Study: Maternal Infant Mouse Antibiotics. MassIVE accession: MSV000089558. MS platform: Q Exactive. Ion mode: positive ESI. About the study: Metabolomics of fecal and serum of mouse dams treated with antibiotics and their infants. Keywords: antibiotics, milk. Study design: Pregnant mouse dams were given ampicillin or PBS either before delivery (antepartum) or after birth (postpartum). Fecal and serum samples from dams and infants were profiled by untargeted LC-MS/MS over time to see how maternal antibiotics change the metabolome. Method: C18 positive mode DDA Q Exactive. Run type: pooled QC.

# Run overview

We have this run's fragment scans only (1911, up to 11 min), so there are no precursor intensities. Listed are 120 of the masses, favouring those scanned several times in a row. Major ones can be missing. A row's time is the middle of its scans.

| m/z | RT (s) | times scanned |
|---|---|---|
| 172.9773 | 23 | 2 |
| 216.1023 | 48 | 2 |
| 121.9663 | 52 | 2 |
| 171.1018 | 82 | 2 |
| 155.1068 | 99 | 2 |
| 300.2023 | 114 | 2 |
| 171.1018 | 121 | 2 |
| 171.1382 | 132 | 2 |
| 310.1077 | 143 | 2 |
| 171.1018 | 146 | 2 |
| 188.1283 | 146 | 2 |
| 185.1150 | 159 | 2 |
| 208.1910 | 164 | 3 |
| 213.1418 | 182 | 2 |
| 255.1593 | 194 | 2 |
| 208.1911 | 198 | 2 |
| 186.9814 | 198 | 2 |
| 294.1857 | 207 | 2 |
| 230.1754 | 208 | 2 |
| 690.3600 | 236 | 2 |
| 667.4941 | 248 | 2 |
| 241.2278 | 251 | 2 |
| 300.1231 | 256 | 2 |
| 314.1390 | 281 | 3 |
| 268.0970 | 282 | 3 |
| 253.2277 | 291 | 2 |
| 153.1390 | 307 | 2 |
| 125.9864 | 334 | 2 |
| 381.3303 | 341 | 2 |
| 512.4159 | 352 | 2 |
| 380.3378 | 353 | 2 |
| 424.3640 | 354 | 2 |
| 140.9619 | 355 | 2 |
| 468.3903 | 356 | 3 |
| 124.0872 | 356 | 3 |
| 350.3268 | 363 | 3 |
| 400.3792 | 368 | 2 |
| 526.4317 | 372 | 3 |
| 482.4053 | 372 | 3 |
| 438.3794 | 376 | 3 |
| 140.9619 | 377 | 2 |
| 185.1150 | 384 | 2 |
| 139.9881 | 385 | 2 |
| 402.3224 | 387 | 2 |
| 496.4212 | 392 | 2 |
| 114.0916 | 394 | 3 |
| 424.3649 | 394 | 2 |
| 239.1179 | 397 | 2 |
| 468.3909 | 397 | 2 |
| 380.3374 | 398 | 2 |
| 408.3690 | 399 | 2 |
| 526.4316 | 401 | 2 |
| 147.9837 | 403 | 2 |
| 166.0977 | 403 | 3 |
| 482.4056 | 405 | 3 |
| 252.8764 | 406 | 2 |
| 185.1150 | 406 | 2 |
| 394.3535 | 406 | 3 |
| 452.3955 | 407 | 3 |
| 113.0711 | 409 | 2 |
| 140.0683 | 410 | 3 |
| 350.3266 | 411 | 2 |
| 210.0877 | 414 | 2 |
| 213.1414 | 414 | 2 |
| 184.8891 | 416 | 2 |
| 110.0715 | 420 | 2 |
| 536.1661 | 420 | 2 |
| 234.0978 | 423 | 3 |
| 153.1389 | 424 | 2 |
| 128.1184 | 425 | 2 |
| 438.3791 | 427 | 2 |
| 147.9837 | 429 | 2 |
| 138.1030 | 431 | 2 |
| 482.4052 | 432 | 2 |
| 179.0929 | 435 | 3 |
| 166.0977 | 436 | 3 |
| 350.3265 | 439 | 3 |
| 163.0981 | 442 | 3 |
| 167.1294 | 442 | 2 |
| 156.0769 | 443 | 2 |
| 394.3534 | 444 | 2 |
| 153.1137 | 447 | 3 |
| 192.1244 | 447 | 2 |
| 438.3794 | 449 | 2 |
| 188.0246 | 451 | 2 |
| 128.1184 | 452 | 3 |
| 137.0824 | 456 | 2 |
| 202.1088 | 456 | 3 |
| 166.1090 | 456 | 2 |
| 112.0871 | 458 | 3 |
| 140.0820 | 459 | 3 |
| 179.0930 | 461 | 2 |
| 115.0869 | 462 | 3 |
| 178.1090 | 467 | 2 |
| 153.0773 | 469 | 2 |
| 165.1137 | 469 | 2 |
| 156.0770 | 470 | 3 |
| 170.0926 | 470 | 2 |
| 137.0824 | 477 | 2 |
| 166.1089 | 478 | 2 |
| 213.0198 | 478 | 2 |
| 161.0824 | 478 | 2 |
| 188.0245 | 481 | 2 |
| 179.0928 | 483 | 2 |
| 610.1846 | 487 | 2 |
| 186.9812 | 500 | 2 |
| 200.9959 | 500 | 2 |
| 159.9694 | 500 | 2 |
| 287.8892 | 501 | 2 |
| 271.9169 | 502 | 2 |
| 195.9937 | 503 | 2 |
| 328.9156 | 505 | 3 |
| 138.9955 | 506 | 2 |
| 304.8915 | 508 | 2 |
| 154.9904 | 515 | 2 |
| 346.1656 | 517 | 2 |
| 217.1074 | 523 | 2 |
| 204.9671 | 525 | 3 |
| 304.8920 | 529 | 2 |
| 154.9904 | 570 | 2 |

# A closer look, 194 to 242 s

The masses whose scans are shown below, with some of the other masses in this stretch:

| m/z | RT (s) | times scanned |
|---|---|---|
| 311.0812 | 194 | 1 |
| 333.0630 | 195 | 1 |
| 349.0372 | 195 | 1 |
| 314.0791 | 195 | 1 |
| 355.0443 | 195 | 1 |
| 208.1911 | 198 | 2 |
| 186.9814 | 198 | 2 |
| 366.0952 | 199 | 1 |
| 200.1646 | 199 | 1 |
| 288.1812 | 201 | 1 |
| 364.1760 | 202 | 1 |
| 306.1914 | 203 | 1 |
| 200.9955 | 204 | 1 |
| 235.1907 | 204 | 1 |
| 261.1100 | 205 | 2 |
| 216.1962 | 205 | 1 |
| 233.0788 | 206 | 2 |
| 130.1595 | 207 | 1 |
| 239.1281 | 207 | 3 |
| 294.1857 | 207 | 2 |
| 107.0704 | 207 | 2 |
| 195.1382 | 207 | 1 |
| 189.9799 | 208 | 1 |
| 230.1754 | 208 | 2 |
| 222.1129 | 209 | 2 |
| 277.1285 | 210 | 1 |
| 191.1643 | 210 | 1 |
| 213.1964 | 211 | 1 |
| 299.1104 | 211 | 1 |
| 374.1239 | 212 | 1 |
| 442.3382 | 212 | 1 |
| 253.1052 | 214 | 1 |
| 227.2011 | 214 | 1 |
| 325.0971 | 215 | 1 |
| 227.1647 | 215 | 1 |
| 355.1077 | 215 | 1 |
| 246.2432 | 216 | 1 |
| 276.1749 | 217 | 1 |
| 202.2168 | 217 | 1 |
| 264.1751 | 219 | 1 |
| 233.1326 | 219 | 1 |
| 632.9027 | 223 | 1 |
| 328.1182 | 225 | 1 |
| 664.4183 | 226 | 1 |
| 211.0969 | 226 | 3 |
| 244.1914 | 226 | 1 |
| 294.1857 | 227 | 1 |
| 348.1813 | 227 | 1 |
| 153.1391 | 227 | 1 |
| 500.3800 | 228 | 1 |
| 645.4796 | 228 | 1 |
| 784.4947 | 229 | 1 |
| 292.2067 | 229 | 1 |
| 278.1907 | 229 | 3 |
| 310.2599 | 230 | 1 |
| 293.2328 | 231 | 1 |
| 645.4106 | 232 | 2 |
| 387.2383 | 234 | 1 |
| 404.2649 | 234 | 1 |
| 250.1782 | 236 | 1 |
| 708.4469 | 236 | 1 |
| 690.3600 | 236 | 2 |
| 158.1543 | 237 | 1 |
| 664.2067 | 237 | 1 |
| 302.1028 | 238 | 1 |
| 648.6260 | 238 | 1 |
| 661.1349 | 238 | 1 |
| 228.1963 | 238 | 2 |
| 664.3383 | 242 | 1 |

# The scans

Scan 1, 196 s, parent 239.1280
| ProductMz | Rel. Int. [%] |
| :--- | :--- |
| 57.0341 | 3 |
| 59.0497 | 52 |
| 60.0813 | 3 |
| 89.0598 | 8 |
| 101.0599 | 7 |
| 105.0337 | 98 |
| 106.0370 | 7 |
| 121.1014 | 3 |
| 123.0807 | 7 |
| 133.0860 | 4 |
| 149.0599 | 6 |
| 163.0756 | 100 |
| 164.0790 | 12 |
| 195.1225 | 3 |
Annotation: Ion C13H19O4+, likely [M+H]+ of C13H18O4; structure open. Estimated probability 0.97.
Structure candidates for C13H18O4 [M+H]+, most likely first:
  2-[2-(2-methoxyethoxy)ethoxy]-1-phenylethanone, COCCOCCOCC(=O)c1ccccc1: 0.14
  1-(2-hydroxypropoxy)propan-2-yl benzoate, CC(O)COCC(C)OC(=O)c1ccccc1: 0.09
  other: 0.77
Assigned peaks:
  59.0497 C3H7O+
  89.0598 C4H9O2+
  101.0599 C5H9O2+
  105.0337 C7H5O+
  123.0807 C8H11O+
  149.0599 C9H9O2+
  163.0756 C10H11O2+

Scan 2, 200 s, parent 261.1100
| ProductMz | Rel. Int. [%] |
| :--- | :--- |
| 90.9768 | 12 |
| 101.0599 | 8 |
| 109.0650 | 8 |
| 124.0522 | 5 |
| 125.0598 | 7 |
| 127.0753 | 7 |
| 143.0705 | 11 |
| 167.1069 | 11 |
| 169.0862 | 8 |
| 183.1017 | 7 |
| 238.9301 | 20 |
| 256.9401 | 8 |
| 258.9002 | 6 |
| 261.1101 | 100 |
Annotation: Ion C13H18NaO4+, likely [M+Na]+ of C13H18O4; structure open. This ion alone may not settle the call. Estimated probability 0.86.
Assigned peaks:
  101.0599 C5H9O2+
  109.0650 C7H9O+
  124.0522 C7H8O2+•
  125.0598 C7H9O2+
  127.0753 C7H11O2+
  143.0705 C7H11O3+
  167.1069 C10H15O2+
  169.0862 C9H13O3+
  183.1017 C10H15O3+
  261.1101 C13H18NaO4+ precursor

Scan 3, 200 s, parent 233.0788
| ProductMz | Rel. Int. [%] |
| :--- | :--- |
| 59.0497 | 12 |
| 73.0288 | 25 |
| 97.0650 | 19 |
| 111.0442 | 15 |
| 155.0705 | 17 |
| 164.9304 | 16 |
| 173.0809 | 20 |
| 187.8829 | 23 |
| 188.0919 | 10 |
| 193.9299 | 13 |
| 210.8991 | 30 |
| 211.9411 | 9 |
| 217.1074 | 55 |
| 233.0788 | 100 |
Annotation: The ion is C11H14NaO4+. This ion alone may not settle the call.

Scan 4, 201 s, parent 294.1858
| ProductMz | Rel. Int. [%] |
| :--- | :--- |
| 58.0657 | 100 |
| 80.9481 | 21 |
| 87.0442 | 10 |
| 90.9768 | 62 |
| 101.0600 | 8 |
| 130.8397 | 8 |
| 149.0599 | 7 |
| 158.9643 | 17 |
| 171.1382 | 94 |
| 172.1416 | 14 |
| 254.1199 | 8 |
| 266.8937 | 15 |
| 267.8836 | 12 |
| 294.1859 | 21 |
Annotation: The ion is C20H24NO+. This scan alone may not settle the call. Some main peaks are unassigned, so the spectrum may be mixed.

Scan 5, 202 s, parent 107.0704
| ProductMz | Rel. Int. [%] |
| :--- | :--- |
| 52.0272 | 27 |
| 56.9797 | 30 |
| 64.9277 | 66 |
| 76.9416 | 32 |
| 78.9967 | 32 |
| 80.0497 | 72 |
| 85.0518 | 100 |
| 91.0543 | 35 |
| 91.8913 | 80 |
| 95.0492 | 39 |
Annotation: Ion C4H11O3+, likely [M+H]+ of C4H10O3; structure open. Some main peaks are unassigned, so the spectrum may be mixed.

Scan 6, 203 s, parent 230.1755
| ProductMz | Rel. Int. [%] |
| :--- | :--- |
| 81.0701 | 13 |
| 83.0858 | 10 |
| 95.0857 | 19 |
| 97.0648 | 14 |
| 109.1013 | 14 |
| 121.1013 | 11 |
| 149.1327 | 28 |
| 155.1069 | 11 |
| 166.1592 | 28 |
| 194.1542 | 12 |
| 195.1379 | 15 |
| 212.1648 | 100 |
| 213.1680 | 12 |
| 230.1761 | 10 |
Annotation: Ion C12H24NO3+, likely [M+H]+ of C12H23NO3; structure open. Estimated probability 0.94. Likely class: Fatty Acyls.
Structure candidates for C12H23NO3 [M+H]+, most likely first:
  12-amino-12-oxododecanoic acid, NC(=O)CCCCCCCCCCC(=O)O (in silico): 0.21
  other: 0.79
Assigned peaks:
  81.0701 C6H9+
  83.0858 C6H11+
  95.0857 C7H11+
  97.0648 C6H9O+
  109.1013 C8H13+
  121.1013 C9H13+
  149.1327 C11H17+
  155.1069 C9H15O2+
  166.1592 C11H20N+
  194.1542 C12H20NO+
  195.1379 C12H19O2+
  212.1648 C12H22NO2+
  230.1761 C12H24NO3+ precursor

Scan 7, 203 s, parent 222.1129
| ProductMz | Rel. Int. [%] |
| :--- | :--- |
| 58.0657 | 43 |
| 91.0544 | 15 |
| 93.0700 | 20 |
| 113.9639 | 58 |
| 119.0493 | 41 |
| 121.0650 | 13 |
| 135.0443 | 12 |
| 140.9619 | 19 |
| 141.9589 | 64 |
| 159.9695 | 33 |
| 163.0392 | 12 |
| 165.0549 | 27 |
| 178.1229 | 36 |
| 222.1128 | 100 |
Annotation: Best ion formula, uncertain: C12H16NO3+. Estimated probability 0.85.
Assigned peaks:
  58.0657 C3H8N+
  91.0544 C7H7+
  93.0700 C7H9+
  119.0493 C8H7O+
  121.0650 C8H9O+
  135.0443 C8H7O2+
  163.0392 C9H7O3+
  165.0549 C9H9O3+
  178.1229 C11H16NO+
  222.1128 C12H16NO3+ precursor

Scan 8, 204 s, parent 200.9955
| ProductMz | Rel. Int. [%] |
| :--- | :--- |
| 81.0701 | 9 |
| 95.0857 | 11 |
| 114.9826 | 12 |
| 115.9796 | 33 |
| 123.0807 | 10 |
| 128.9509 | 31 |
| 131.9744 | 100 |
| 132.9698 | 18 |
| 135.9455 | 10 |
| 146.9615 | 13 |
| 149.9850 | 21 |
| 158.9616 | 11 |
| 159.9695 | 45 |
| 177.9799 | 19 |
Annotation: Reads as inorganic or metal-containing ion. Estimated probability 0.80.

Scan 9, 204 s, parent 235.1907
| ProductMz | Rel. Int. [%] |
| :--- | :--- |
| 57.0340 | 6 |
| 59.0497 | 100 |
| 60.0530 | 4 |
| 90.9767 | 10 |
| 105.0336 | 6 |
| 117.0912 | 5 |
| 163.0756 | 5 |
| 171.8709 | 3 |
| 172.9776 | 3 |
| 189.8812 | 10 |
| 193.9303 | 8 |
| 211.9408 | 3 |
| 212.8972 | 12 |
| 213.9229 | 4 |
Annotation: Ion C12H27O4+, likely [M+H]+ of C12H26O4; structure open. Estimated probability 0.84.
Structure candidates for C12H26O4 [M+H]+, most likely first:
  CC(O)COC(C)COC(C)COC(C)C: 0.19
  1,1,3,3-tetraethoxy-2-methylpropane, CCOC(OCC)C(C)C(OCC)OCC: 0.13
  2-[2-(2-propoxypropoxy)propoxy]propan-1-ol, CCCOC(C)COC(C)COC(C)CO: 0.04
  CCCOC(C)COCC(C)OCC(C)O (in silico): 0.03
  other: 0.61
Assigned peaks:
  57.0340 C3H5O+
  59.0497 C3H7O+
  117.0912 C6H13O2+

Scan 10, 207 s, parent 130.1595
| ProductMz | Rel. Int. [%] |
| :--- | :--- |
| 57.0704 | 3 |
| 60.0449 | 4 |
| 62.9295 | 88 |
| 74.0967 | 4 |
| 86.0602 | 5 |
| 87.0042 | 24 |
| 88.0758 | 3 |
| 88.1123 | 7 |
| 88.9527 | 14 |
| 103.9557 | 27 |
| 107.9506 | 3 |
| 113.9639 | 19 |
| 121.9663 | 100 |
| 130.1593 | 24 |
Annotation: Best ion formula, uncertain: C8H20N+. Some main peaks are unassigned, so the spectrum may be mixed.

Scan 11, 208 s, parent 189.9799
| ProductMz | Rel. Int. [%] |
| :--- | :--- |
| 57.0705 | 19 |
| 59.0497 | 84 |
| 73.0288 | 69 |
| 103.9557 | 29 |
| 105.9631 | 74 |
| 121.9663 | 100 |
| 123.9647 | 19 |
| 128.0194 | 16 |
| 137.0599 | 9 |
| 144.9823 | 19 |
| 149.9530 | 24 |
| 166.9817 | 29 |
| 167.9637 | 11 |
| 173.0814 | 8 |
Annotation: Reads as inorganic or metal-containing ion. Estimated probability 0.80.

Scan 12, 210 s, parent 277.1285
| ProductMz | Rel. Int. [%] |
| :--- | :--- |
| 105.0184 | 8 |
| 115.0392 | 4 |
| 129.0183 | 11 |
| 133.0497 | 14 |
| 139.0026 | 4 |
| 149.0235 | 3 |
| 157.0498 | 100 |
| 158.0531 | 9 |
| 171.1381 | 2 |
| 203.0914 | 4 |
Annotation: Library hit: Triethyl citrate; C12H20O7; [M+H]+; CCOC(=O)CC(O)(CC(=O)OCC)C(=O)OCC.
Assigned peaks:
  105.0184 C3H5O4+
  115.0392 C5H7O3+
  129.0183 C5H5O4+
  133.0497 C5H9O4+
  157.0498 C7H9O4+
  203.0914 C9H15O5+

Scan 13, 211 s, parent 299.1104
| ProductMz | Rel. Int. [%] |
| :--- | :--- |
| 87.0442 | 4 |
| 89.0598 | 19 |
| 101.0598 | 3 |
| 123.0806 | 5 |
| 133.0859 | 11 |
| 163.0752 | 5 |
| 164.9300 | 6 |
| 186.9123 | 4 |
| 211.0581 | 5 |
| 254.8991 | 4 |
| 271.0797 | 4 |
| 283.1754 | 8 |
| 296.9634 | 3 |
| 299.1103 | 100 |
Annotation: Elutes with scan 12, and together they fit one molecule, C12H20O7, as [M+H]+ there and [M+Na]+ here. Tentatively Triethyl citrate, CCOC(=O)CC(O)(CC(=O)OCC)C(=O)OCC (C12H20O7, [M+Na]+). This scan alone may not settle the call. Estimated probability 0.61.
Structure candidates for C12H20O7 [M+Na]+, most likely first:
  Triethyl citrate, CCOC(=O)CC(O)(CC(=O)OCC)C(=O)OCC: 0.61
  other: 0.39
Assigned peaks:
  87.0442 C4H7O2+
  89.0598 C4H9O2+
  101.0598 C5H9O2+
  123.0806 C8H11O+
  133.0859 C6H13O3+
  163.0752 C10H11O2+
  211.0581 C8H12NaO5+
  271.0797 C10H16NaO7+
  299.1103 C12H20NaO7+ precursor

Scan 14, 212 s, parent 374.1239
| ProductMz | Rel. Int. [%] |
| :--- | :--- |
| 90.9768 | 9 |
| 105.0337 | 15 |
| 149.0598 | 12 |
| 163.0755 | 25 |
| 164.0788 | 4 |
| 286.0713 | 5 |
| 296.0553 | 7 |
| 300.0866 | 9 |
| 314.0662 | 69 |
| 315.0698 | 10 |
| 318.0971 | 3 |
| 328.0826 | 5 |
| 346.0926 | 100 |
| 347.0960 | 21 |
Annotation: Best ion formula, uncertain: C19H20NO7+. Estimated probability 0.82.
Assigned peaks:
  105.0337 C7H5O+
  149.0598 C9H9O2+
  163.0755 C10H11O2+
  286.0713 C15H12NO5+
  296.0553 C16H10NO5+
  300.0866 C16H14NO5+
  314.0662 C16H12NO6+
  328.0826 C17H14NO6+
  346.0926 C17H16NO7+

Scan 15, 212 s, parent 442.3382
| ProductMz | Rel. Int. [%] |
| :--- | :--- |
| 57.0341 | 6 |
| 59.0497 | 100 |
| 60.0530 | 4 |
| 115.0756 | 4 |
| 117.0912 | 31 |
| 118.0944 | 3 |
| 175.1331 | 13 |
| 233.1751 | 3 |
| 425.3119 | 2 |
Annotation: [M+NH4]+ of C21H44O8, probably PPG (7), CC(O)COC(C)COC(C)COC(C)COC(C)COC(C)COC(C)CO. Estimated probability 0.86.
Structure candidates for C21H44O8 [M+NH4]+, most likely first:
  PPG (7), CC(O)COC(C)COC(C)COC(C)COC(C)COC(C)COC(C)CO: 0.86
  CC(O)COCC(C)OCC(C)OCC(C)OCC(C)OCC(C)OCC(C)O: 0.03
  other: 0.11
Assigned peaks:
  57.0341 C3H5O+
  59.0497 C3H7O+
  115.0756 C6H11O2+
  117.0912 C6H13O2+
  175.1331 C9H19O3+

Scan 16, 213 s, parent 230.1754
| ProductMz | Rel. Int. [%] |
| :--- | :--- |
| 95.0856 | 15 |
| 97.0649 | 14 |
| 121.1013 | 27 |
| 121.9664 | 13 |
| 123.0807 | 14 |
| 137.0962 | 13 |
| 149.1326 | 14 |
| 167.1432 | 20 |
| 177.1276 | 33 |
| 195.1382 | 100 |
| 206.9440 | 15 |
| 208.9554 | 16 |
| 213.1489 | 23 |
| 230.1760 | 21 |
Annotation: Ion C12H24NO3+, likely [M+NH4]+ of C12H20O3; structure open. Estimated probability 0.95.
Assigned peaks:
  95.0856 C7H11+
  97.0649 C6H9O+
  121.1013 C9H13+
  123.0807 C8H11O+
  137.0962 C9H13O+
  149.1326 C11H17+
  167.1432 C11H19O+
  177.1276 C12H17O+
  195.1382 C12H19O2+
  213.1489 C12H21O3+
  230.1760 C12H24NO3+ precursor

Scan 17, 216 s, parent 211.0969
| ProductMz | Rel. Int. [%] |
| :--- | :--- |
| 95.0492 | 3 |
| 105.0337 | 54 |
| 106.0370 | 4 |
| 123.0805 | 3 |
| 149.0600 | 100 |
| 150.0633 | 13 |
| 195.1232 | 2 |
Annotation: Ion C11H15O4+, likely [M+H]+ of C11H14O4; structure open. Estimated probability 0.99. Likely class: Benzene and substituted derivatives.
Structure candidates for C11H14O4 [M+H]+, most likely first:
  2-(2-Hydroxyethoxy)ethyl benzoate, O=C(OCCOCCO)c1ccccc1: 0.57
  other: 0.43
Assigned peaks:
  105.0337 C7H5O+
  149.0600 C9H9O2+

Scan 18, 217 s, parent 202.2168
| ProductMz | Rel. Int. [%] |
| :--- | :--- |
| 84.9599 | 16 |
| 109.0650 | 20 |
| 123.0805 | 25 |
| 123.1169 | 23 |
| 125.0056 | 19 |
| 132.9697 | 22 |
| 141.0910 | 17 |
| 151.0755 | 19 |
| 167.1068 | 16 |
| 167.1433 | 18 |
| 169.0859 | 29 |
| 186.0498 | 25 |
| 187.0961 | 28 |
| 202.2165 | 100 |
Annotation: The ion is C12H28NO+. This scan alone may not settle the call. Some main peaks are unassigned, so the spectrum may be mixed.

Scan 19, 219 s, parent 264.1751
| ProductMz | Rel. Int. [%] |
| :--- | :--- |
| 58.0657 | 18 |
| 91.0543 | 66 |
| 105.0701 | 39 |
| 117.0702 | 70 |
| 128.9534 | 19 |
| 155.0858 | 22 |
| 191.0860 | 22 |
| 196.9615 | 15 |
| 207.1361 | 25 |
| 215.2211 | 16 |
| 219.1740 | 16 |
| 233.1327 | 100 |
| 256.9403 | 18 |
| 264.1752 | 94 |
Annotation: [M+H]+ of C19H21N, probably Nortriptyline, CNCCC=C1c2ccccc2CCc2ccccc21. Estimated probability 0.70. Likely class: Dibenzocycloheptenes.
Structure candidates for C19H21N [M+H]+, most likely first:
  Nortriptyline, CNCCC=C1c2ccccc2CCc2ccccc21: 0.70
  other: 0.30
Assigned peaks:
  58.0657 C3H8N+
  91.0543 C7H7+ benzyl/tropylium
  105.0701 C8H9+
  117.0702 C9H9+
  155.0858 C12H11+
  191.0860 C15H11+
  233.1327 C18H17+
  264.1752 C19H22N+ precursor

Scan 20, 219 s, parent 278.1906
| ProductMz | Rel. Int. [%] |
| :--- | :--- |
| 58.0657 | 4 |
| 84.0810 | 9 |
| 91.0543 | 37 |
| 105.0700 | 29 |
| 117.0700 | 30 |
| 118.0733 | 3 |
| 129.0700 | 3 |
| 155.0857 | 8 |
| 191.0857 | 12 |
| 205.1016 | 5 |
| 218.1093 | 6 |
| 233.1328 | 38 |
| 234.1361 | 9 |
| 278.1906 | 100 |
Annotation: Putatively Amitriptyline (C20H23N, [M+H]+): CN(C)CCC=C1c2ccccc2CCc2ccccc21.
Assigned peaks:
  58.0657 C3H8N+ dimethyliminium
  84.0810 C5H10N+
  91.0543 C7H7+ benzyl/tropylium
  105.0700 C8H9+
  117.0700 C9H9+
  129.0700 C10H9+
  155.0857 C12H11+
  191.0857 C15H11+
  205.1016 C16H13+
  218.1093 C17H14+•
  233.1328 C18H17+
  278.1906 C20H24N+ precursor

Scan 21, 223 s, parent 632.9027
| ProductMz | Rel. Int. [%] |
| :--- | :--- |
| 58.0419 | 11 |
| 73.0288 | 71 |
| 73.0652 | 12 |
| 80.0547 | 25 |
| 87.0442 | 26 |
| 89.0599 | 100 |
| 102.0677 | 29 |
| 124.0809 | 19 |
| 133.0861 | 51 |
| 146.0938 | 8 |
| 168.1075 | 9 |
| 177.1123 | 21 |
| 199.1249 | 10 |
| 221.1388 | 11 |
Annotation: By mass alone: 133.0861 C6H13O3+, 89.0599 C4H9O2+, 87.0442 C4H7O2+, 73.0652 C4H9O+, 73.0288 C3H5O2+. Often a marker: 133.0861 (polyethylene glycol unit), 89.0599 (polyethylene glycol unit); isomers are possible. Formula: undetermined. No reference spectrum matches.

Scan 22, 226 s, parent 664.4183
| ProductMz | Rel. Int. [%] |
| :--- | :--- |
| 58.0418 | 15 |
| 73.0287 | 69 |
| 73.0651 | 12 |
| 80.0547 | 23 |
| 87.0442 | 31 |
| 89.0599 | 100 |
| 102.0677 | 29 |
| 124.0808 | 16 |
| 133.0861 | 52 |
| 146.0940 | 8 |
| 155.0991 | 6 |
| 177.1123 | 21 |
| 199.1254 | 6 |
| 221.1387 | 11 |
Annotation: By mass alone: 133.0861 C6H13O3+, 89.0599 C4H9O2+, 87.0442 C4H7O2+, 73.0651 C4H9O+, 73.0287 C3H5O2+. Often a marker: 133.0861 (polyethylene glycol unit), 89.0599 (polyethylene glycol unit); isomers are possible. Tentative formulas, best first: C33H63NO10P+ 0.48. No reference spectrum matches.

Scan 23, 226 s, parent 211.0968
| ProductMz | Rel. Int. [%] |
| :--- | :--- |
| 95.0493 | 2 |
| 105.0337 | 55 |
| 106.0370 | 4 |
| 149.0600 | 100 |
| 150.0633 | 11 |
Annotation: Ion C11H15O4+, likely [M+H]+ of C11H14O4; structure open. Estimated probability 1.00. Likely class: Benzene and substituted derivatives.
Structure candidates for C11H14O4 [M+H]+, most likely first:
  2-(2-Hydroxyethoxy)ethyl benzoate, O=C(OCCOCCO)c1ccccc1: 0.57
  other: 0.43
Assigned peaks:
  105.0337 C7H5O+
  149.0600 C9H9O2+

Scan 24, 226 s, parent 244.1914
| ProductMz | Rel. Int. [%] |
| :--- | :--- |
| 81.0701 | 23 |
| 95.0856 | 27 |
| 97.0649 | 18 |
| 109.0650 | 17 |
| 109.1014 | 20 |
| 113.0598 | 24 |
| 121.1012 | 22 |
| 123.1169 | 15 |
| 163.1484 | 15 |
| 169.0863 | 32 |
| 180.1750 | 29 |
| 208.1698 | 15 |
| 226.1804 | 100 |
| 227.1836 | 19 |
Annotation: The ion is C13H26NO3+. Estimated probability 0.99.
Assigned peaks:
  81.0701 C6H9+
  95.0856 C7H11+
  97.0649 C6H9O+
  109.0650 C7H9O+
  109.1014 C8H13+
  113.0598 C6H9O2+
  121.1012 C9H13+
  123.1169 C9H15+
  163.1484 C12H19+
  180.1750 C12H22N+
  208.1698 C13H22NO+
  226.1804 C13H24NO2+

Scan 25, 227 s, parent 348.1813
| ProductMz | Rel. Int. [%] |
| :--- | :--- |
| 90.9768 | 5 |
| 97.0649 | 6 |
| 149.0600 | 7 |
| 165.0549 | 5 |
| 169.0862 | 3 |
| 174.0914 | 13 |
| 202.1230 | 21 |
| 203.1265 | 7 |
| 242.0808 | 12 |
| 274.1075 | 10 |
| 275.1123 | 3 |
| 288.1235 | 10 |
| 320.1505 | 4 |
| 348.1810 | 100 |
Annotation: Best ion formula, uncertain: C19H26NO5+. Estimated probability 0.51.
Assigned peaks:
  97.0649 C6H9O+
  149.0600 C9H9O2+
  165.0549 C9H9O3+
  169.0862 C9H13O3+
  174.0914 C11H12NO+
  202.1230 C13H16NO+
  274.1075 C15H16NO4+
  288.1235 C16H18NO4+
  320.1505 C17H22NO5+
  348.1810 C19H26NO5+ precursor

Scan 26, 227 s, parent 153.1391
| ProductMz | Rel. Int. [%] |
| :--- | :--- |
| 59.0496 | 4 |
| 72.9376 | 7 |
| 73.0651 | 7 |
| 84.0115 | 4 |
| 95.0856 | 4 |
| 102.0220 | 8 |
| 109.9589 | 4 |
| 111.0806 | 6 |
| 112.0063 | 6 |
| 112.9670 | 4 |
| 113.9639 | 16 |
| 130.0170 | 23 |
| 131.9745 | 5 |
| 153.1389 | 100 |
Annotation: Best ion formula, uncertain: C9H17N2+. This ion alone may not settle the call.

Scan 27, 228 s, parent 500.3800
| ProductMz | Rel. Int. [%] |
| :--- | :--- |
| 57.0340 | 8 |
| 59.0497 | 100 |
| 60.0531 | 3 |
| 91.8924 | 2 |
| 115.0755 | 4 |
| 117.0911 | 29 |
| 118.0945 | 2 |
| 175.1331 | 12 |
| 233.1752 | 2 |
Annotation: [M+NH4]+ of C24H50O9, probably PPG (8), CC(O)COC(C)COC(C)COC(C)COC(C)COC(C)COC(C)COC(C)CO. Estimated probability 0.72. Likely class: Organooxygen compounds.
Structure candidates for C24H50O9 [M+NH4]+, most likely first:
  PPG (8), CC(O)COC(C)COC(C)COC(C)COC(C)COC(C)COC(C)COC(C)CO: 0.72
  CC(O)COC(C)COC(C)COC(C)COCC(C)OCC(C)OCC(C)OCC(C)O: 0.06
  other: 0.22
Assigned peaks:
  57.0340 C3H5O+
  59.0497 C3H7O+
  117.0911 C6H13O2+
  175.1331 C9H19O3+

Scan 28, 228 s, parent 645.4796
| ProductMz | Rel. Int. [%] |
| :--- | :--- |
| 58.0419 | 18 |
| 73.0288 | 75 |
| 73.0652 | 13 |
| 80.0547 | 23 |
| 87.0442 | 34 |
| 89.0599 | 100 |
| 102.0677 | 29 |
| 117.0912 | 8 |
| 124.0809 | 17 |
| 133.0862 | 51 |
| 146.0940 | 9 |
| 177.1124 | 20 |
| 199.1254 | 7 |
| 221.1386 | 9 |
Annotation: By mass alone: 133.0862 C6H13O3+, 117.0912 C6H13O2+, 89.0599 C4H9O2+, 87.0442 C4H7O2+, 73.0652 C4H9O+, 73.0288 C3H5O2+. Often a marker: 133.0862 (polyethylene glycol unit), 89.0599 (polyethylene glycol unit); isomers are possible. Formula: undetermined. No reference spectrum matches.

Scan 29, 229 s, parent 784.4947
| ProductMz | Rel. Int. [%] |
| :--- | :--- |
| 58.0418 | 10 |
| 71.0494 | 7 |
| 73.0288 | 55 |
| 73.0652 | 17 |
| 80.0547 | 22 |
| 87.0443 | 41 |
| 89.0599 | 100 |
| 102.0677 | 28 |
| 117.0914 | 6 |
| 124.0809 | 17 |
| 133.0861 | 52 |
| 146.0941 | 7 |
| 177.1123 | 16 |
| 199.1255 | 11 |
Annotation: By mass alone: 133.0861 C6H13O3+, 117.0914 C6H13O2+, 89.0599 C4H9O2+, 87.0443 C4H7O2+, 73.0652 C4H9O+, 73.0288 C3H5O2+, 71.0494 C4H7O+. Often a marker: 133.0861 (polyethylene glycol unit), 89.0599 (polyethylene glycol unit); isomers are possible. Formula: undetermined. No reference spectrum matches.

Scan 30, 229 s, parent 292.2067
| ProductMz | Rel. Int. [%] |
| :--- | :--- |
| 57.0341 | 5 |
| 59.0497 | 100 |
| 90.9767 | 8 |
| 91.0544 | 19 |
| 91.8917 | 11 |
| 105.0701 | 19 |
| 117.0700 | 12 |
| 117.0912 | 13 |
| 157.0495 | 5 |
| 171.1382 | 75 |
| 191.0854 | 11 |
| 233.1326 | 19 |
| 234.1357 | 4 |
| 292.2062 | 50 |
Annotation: Best ion formula, uncertain: C21H26N+. Some main peaks are unassigned, so the spectrum may be mixed.

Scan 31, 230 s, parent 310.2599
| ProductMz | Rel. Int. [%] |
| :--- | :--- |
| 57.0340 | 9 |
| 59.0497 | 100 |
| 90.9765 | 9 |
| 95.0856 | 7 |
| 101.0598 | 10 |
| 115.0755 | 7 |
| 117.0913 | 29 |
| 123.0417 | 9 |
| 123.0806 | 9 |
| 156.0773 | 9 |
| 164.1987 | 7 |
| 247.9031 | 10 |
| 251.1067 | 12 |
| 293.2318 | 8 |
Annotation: Ion C15H36NO5+, likely [M+NH4]+ of C15H32O5; structure open. Estimated probability 0.89. Likely class: Organooxygen compounds. This scan alone may not settle the call.
Structure candidates for C15H32O5 [M+NH4]+, most likely first:
  CC(O)COC(C)COC(C)COC(C)COC(C)C: 0.21
  2-[2-[2-(2-propoxypropoxy)propoxy]propoxy]propan-1-ol, CCCOC(C)COC(C)COC(C)COC(C)CO (in silico): 0.06
  CCCOCC(C)OCC(C)OCC(C)OCC(C)O: 0.06
  CC(C)OC(C)COC(C)COC(C)COC(C)CO: 0.04
  other: 0.63
Assigned peaks:
  57.0340 C3H5O+
  59.0497 C3H7O+
  95.0856 C7H11+
  101.0598 C5H9O2+
  115.0755 C6H11O2+
  117.0913 C6H13O2+
  123.0806 C8H11O+
  293.2318 C15H33O5+

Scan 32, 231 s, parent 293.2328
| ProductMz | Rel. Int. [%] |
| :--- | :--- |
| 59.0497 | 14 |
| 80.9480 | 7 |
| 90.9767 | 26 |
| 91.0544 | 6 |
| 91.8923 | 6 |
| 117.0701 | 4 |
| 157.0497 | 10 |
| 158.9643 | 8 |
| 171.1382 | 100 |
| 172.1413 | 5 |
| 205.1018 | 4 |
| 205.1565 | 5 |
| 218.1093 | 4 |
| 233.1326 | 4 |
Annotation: Elutes with scan 31, and together they fit one molecule, C15H32O5, as [M+NH4]+ there and [M+H]+ here. That would make the ion C15H33O5+.

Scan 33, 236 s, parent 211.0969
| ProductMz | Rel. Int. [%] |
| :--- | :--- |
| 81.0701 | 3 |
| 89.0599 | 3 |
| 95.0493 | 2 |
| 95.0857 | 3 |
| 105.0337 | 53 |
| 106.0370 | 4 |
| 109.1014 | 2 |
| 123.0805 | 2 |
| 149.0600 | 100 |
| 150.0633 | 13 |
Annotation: Ion C11H15O4+, likely [M+H]+ of C11H14O4; structure open. Estimated probability 0.98. Likely class: Benzene and substituted derivatives.
Structure candidates for C11H14O4 [M+H]+, most likely first:
  2-(2-Hydroxyethoxy)ethyl benzoate, O=C(OCCOCCO)c1ccccc1: 0.56
  other: 0.44
Assigned peaks:
  105.0337 C7H5O+
  149.0600 C9H9O2+

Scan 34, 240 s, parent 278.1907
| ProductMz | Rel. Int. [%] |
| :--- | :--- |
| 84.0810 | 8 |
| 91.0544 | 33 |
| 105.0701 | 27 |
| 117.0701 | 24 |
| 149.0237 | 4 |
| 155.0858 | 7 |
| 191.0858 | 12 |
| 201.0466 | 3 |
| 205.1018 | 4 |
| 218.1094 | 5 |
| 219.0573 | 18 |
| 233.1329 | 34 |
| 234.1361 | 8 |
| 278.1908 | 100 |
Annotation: The ion is C20H24N+. Estimated probability 1.00. Likely class: Dibenzocycloheptenes.
Assigned peaks:
  84.0810 C5H10N+
  91.0544 C7H7+
  105.0701 C8H9+
  117.0701 C9H9+
  155.0858 C12H11+
  191.0858 C15H11+
  205.1018 C16H13+
  218.1094 C17H14+•
  233.1329 C18H17+
  278.1908 C20H24N+ precursor

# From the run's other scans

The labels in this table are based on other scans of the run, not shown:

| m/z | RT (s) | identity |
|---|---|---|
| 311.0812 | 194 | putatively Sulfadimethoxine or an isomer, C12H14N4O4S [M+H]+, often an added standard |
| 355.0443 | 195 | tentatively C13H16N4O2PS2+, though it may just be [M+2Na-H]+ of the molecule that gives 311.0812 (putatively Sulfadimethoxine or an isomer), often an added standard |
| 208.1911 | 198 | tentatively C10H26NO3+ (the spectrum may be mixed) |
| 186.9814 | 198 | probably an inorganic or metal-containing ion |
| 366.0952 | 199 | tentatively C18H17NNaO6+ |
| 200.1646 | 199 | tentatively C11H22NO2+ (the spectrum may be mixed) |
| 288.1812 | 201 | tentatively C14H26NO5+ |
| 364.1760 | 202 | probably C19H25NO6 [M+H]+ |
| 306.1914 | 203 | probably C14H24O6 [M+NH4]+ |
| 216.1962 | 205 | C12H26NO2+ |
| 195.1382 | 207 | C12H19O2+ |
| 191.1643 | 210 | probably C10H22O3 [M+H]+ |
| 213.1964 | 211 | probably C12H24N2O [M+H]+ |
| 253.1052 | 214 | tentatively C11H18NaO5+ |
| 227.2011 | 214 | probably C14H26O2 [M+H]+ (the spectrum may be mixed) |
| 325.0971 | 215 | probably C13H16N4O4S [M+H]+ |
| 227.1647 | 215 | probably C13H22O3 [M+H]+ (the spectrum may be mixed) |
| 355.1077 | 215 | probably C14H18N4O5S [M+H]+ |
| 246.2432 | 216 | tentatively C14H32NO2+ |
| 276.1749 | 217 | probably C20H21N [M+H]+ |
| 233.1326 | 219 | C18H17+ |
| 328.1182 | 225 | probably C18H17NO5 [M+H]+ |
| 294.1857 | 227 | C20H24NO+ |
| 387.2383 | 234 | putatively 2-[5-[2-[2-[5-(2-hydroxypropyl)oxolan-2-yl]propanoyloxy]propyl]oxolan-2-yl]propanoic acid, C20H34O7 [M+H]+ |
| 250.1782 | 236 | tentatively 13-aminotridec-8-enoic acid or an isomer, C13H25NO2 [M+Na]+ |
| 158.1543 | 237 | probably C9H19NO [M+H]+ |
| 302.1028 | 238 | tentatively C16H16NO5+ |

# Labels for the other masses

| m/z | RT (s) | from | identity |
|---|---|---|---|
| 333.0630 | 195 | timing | probably [M+Na]+ of the molecule that gives 311.0812 (putatively Sulfadimethoxine or an isomer), often an added standard |
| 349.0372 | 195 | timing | probably [M+K]+ of the molecule that gives 311.0812 (putatively Sulfadimethoxine or an isomer), often an added standard |
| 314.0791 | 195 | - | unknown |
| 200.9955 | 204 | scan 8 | probably an inorganic or metal-containing ion |
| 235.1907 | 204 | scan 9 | probably C12H26O4 [M+H]+ |
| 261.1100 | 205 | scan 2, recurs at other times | probably C13H18O4 [M+Na]+ (perhaps background, or a peak's tail) |
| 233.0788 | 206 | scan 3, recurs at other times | probably C11H14NaO4+ (perhaps background, or a peak's tail) |
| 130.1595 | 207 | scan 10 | tentatively C8H20N+ (the spectrum may be mixed) |
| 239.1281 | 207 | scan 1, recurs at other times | probably C13H18O4 [M+H]+ (perhaps background, or a peak's tail) |
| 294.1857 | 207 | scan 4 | probably C20H24NO+ (the spectrum may be mixed) |
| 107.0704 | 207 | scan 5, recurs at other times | probably C4H10O3 [M+H]+ (the spectrum may be mixed) (perhaps background, or a peak's tail) |
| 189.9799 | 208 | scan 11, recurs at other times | probably an inorganic or metal-containing ion (perhaps background, or a peak's tail) |
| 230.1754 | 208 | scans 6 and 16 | probably C12H23NO3 [M+H]+ |
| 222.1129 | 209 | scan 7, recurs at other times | tentatively C12H16NO3+ (perhaps background, or a peak's tail) |
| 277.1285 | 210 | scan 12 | putatively Triethyl citrate, C12H20O7 [M+H]+, usually a lab contaminant |
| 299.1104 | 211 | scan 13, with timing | probably [M+Na]+ of the molecule that gives 277.1285 (putatively Triethyl citrate), usually a lab contaminant |
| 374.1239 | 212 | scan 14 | tentatively C19H20NO7+ |
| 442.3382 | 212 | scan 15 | likely PPG (7), C21H44O8 [M+NH4]+, usually a lab contaminant |
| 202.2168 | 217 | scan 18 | probably C12H28NO+ (the spectrum may be mixed) |
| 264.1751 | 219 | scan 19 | likely Nortriptyline, C19H21N [M+H]+ |
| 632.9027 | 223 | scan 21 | unknown |
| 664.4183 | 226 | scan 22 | unknown |
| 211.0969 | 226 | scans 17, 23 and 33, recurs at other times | probably C11H14O4 [M+H]+ (perhaps background, or a peak's tail) |
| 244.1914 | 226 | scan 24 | C13H26NO3+ |
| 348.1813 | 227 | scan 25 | tentatively C19H26NO5+ |
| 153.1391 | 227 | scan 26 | tentatively C9H17N2+ |
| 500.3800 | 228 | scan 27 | likely PPG (8), C24H50O9 [M+NH4]+, usually a lab contaminant |
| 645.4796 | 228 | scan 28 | unknown |
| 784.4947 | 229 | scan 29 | unknown |
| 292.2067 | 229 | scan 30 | tentatively C21H26N+ (the spectrum may be mixed) |
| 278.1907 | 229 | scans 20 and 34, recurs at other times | putatively Amitriptyline, C20H23N [M+H]+ (perhaps background, or a peak's tail) |
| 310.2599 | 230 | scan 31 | probably C15H32O5 [M+NH4]+ |
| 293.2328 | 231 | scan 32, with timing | probably [M+H]+ of the molecule that gives 310.2599 (C15H32O5) |
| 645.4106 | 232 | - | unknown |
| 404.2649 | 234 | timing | probably [M+NH4]+ of the molecule that gives 387.2383 (C20H34O7) |
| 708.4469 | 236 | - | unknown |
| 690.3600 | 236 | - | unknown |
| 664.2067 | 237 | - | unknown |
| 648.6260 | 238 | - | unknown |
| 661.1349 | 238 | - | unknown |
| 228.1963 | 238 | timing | probably [M+H]+ of the molecule that gives 250.1782 (tentatively 13-aminotridec-8-enoic acid or an isomer) |
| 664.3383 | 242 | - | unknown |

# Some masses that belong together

- At 194 s, 3 masses probably come from one molecule, putatively Sulfadimethoxine or an isomer (C12H14N4O4S), often an added standard: 311.0812 [M+H]+, 333.0630 [M+Na]+ and 349.0372 [M+K]+.
- At 210 s, 2 masses probably come from one molecule, putatively Triethyl citrate (C12H20O7), usually a lab contaminant: 277.1285 [M+H]+ and 299.1104 [M+Na]+.
- At 230 s, 2 masses probably come from one molecule, C15H32O5: 310.2599 [M+NH4]+ and 293.2328 [M+H]+.
- At 234 s, 2 masses probably come from one molecule, putatively 2-[5-[2-[2-[5-(2-hydroxypropyl)oxolan-2-yl]propanoyloxy]propyl]oxolan-2-yl]propanoic acid (C20H34O7): 387.2383 [M+H]+ and 404.2649 [M+NH4]+.
- At 236 s, 2 masses probably come from one molecule, tentatively 13-aminotridec-8-enoic acid or an isomer (C13H25NO2): 250.1782 [M+Na]+ and 228.1963 [M+H]+.